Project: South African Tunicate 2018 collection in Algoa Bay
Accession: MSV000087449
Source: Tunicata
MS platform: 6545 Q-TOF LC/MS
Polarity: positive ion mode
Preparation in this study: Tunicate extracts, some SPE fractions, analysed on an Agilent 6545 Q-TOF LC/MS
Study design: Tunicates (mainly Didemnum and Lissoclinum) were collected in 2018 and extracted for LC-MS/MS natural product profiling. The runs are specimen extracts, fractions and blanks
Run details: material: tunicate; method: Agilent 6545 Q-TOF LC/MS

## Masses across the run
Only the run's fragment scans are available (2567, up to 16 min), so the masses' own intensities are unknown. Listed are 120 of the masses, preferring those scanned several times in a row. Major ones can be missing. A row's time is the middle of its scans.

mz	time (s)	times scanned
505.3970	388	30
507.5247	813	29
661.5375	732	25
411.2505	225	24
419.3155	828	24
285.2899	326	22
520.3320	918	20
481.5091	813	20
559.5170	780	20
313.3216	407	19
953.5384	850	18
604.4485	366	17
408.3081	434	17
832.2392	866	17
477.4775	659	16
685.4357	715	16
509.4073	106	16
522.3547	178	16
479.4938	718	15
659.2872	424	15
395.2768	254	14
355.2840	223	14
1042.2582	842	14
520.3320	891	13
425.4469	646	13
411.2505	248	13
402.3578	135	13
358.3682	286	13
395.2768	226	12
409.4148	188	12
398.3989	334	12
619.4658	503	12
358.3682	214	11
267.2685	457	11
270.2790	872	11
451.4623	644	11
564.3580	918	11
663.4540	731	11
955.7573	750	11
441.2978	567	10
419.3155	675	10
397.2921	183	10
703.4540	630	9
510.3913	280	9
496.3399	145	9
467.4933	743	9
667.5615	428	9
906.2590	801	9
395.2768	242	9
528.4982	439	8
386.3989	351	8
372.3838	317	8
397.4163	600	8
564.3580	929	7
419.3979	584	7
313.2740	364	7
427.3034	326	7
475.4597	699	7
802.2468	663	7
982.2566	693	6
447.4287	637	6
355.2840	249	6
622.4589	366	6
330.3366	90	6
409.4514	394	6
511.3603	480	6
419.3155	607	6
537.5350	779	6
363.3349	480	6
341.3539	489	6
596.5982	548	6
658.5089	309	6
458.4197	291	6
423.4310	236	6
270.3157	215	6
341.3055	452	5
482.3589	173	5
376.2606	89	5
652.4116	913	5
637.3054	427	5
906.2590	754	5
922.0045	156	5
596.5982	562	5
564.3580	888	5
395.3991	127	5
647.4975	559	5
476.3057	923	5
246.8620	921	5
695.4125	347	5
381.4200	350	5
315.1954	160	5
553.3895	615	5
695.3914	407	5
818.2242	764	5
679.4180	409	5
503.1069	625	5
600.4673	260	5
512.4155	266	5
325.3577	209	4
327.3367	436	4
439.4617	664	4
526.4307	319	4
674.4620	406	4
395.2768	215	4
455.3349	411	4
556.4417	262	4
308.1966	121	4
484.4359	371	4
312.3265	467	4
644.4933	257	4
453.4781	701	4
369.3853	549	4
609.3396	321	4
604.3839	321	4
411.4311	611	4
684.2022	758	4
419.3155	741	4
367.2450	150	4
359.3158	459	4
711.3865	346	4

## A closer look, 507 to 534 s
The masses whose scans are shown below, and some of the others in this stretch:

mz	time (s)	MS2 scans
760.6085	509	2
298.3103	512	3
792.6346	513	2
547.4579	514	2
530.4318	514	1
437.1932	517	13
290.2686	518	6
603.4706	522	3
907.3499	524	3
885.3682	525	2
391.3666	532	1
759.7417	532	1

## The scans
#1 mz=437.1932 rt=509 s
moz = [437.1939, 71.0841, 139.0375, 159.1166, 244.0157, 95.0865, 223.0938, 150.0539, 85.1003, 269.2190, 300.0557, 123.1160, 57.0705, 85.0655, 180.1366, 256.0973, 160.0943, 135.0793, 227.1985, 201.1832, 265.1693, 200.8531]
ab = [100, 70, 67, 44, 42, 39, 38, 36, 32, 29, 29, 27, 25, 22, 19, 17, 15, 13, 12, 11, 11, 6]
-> Ion formula probably C24H30NaO6+. This scan alone may not settle the call.

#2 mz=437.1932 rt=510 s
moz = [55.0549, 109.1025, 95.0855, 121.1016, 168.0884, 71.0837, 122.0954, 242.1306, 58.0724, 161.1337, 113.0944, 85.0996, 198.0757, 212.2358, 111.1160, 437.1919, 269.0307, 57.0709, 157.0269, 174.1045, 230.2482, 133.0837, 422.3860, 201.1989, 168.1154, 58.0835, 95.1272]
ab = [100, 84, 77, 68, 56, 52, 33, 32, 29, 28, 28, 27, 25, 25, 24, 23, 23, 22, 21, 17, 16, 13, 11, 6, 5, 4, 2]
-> Ion formula probably C24H30NaO6+.

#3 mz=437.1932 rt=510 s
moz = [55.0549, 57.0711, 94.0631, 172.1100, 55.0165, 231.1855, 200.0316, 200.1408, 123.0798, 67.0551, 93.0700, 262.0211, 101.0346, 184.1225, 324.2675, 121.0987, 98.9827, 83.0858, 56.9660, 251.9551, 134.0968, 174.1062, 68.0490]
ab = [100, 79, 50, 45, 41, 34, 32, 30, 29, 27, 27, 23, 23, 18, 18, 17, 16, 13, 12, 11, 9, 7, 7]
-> Ion formula probably C24H30NaO6+. This scan alone may not settle the call.
Peak assignments: 55.0549 C4H7+; 67.0551 C5H7+; 83.0858 C6H11+; 93.0700 C7H9+; 123.0798 C8H11O+; 200.0316 C8H8O6+•

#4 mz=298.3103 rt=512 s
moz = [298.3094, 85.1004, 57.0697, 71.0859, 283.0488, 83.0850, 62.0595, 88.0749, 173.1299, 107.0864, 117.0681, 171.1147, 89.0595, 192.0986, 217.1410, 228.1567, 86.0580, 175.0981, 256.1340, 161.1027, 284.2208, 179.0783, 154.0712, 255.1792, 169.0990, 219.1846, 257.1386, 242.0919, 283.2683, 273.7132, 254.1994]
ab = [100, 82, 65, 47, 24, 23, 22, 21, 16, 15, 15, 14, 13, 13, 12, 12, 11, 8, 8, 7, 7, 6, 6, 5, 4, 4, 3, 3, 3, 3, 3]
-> Likely formula C19H39NO ([M+H]+, ion C19H40NO+).
Peak assignments: 57.0697 C4H9+; 62.0595 C2H8NO+; 71.0859 C5H11+; 83.0850 C6H11+; 85.1004 C6H13+; 88.0749 C4H10NO+; 298.3094 C19H40NO+ (precursor)

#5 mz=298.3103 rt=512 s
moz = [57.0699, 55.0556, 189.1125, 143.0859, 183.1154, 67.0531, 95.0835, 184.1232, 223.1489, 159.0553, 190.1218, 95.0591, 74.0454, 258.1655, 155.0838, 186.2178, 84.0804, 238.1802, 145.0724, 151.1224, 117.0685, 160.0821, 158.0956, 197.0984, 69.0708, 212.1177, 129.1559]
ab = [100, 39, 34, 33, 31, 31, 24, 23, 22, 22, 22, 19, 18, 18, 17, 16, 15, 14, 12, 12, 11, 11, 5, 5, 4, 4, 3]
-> Composition C19H40NO+; not identified further. Some main peaks are unassigned, so the spectrum may be mixed.

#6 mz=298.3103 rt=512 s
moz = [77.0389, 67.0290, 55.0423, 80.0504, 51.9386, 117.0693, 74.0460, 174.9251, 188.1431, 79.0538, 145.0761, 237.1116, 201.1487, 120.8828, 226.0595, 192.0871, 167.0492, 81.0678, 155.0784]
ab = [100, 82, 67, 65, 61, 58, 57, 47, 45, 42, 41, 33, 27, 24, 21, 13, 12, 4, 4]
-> Ion formula probably C19H40NO+. Some main peaks are unassigned, so the spectrum may be mixed.

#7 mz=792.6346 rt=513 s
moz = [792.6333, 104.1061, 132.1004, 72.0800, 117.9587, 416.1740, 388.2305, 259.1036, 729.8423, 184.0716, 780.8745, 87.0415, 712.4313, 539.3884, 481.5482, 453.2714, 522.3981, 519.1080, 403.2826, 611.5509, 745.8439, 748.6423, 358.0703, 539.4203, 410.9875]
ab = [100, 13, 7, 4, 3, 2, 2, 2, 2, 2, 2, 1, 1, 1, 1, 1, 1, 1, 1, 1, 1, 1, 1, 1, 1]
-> Ion formula probably C47H86NO8+.
Peak assignments: 72.0800 C4H10N+; 104.1061 C5H14NO+; 259.1036 C11H17NO6+•; 388.2305 C19H34NO7+; 403.2826 C25H39O4+; 522.3981 C27H56NO8+; 611.5509 C45H71+; 748.6423 C46H86NO6+ (loss of CO2); 792.6333 C47H86NO8+ (precursor)

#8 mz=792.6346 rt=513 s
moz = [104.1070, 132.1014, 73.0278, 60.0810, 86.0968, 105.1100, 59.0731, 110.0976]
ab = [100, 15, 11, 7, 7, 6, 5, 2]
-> Ion formula probably C47H86NO8+.
Peak assignments: 60.0810 C3H10N+; 73.0278 C3H5O2+; 86.0968 C5H12N+; 104.1070 C5H14NO+; 132.1014 C6H14NO2+

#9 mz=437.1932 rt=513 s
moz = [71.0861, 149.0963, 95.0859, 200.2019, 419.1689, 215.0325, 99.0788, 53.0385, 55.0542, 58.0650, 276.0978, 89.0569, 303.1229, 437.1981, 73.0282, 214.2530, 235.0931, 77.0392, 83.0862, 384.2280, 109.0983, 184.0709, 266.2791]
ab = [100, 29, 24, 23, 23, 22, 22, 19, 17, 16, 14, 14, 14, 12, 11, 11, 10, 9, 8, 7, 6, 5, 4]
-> Ion formula probably C24H30NaO6+. This scan alone may not settle the call.
Peak assignments: 53.0385 C4H5+; 55.0542 C4H7+; 71.0861 C5H11+; 73.0282 C3H5O2+; 77.0392 C6H5+; 83.0862 C6H11+; 95.0859 C7H11+; 149.0963 C10H13O+; 215.0325 C12H7O4+; 235.0931 C11H16NaO4+; 303.1229 C17H19O5+
Ranked candidates for C24H30O6 [M+Na]+: Eplerenone, COC(=O)C1CC2=CC(=O)CCC2(C)C23OC2CC2(C)C(CCC24CCC(=O)O4)C13 36%; not listed 64%

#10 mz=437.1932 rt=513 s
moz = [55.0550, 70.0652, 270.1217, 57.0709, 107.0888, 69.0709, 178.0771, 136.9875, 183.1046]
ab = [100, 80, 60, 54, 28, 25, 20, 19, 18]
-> By mass alone: 70.0652 C4H8N+, 55.0550 C4H7+.

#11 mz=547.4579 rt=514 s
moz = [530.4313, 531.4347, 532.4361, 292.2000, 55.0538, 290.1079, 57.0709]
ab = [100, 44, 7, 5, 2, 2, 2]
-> Likely formula C32H55N3O3 ([M+NH4]+, ion C32H59N4O3+).
Peak assignments: 292.2000 C16H26N3O2+; 530.4313 C32H56N3O3+ (loss of NH3)
Ranked candidates for C32H55N3O3 [M+NH4]+: CCCCCCCCCCCCCCCC(=O)Nc1cc(NC(=O)C(C)(C)C)cc(NC(=O)C(C)(C)C)c1 (in silico) 18%; not listed 82%

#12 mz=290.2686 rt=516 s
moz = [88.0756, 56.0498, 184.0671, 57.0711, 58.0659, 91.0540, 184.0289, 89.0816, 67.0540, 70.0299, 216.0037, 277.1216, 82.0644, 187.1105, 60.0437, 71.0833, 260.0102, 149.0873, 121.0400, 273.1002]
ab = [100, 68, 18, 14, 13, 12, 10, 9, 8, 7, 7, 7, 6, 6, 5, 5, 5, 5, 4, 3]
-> Likely formula C16H35NO3 ([M+H]+, ion C16H36NO3+). This scan alone may not settle the call.
Peak assignments: 56.0498 C3H6N+; 58.0659 C3H8N+; 60.0437 C2H6NO+; 67.0540 C5H7+; 82.0644 C5H8N+; 88.0756 C4H10NO+; 91.0540 C7H7+
Ranked candidates: 16-hydroxypalmitic acid, O=C(O)CCCCCCCCCCCCCCCO as [M+NH4]+ 19%; 5-[(2-hydroxy-3-octoxypropyl)amino]pentan-1-ol, CCCCCCCCOCC(O)CNCCCCCO as [M+H]+ 4%; hydroxyhexadecanoate, CCCCCCCCCCCCCCC(O)C(=O)O as [M+NH4]+ 4%; not listed 73%

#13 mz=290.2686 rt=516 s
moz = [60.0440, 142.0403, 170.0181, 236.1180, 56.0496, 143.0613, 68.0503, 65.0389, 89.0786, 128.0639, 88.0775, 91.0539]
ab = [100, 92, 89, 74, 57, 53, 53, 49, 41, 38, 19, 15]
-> Composition C16H36NO3+; not identified further. This scan alone may not settle the call.

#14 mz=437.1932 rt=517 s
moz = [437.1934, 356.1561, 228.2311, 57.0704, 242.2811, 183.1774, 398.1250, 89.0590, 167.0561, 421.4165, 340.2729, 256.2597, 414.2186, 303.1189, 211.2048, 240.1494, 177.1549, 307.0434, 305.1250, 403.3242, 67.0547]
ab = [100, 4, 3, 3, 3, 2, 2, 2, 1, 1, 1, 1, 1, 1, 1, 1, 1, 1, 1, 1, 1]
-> Ion formula probably C24H30NaO6+. This scan alone may not settle the call.

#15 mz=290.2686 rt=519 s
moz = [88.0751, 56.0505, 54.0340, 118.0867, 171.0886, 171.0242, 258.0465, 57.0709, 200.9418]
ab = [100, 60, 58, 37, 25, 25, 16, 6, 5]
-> Composition C16H36NO3+; not identified further.
Peak assignments: 54.0340 C3H4N+; 88.0751 C4H10NO+; 118.0867 C5H12NO2+

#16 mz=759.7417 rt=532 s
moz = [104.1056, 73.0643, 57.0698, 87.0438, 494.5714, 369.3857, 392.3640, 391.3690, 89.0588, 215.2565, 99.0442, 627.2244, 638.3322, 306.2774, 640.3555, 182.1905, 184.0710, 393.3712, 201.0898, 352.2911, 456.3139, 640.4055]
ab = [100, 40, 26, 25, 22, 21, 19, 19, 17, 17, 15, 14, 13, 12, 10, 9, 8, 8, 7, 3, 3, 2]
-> By mass alone: 99.0442 C5H7O2+, 89.0588 C4H9O2+, 87.0438 C4H7O2+, 57.0698 C4H9+.

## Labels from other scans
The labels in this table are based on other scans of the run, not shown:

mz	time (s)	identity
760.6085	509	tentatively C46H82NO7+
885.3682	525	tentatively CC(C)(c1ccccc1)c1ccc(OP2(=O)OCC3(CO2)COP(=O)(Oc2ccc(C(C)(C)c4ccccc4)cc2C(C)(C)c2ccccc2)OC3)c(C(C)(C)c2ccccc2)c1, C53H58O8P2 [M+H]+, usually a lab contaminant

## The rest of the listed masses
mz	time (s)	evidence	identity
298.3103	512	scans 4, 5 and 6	probably C19H39NO [M+H]+
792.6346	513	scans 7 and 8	tentatively C47H86NO8+
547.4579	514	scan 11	probably C32H55N3O3 [M+NH4]+
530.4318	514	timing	probably [M+H]+ of the molecule that gives 547.4579 (C32H55N3O3)
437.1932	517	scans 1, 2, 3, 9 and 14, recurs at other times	tentatively C24H30NaO6+ (perhaps background, or a peak's tail)
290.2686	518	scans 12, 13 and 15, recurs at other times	probably C16H35NO3 [M+H]+ (perhaps background, or a peak's tail)
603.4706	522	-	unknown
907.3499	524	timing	probably [M+Na]+ of the molecule that gives 885.3682 (C53H58O8P2), usually a lab contaminant
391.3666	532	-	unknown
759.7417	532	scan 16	unknown

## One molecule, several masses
- At 514 s, 2 masses probably come from one molecule, C32H55N3O3: 547.4579 [M+NH4]+ and 530.4318 [M+H]+.
- At 525 s, 2 masses probably come from one molecule, tentatively CC(C)(c1ccccc1)c1ccc(OP2(=O)OCC3(CO2)COP(=O)(Oc2ccc(C(C)(C)c4ccccc4)cc2C(C)(C)c2ccccc2)OC3)c(C(C)(C)c2ccccc2)c1 (C53H58O8P2), usually a lab contaminant: 885.3682 [M+H]+ and 907.3499 [M+Na]+.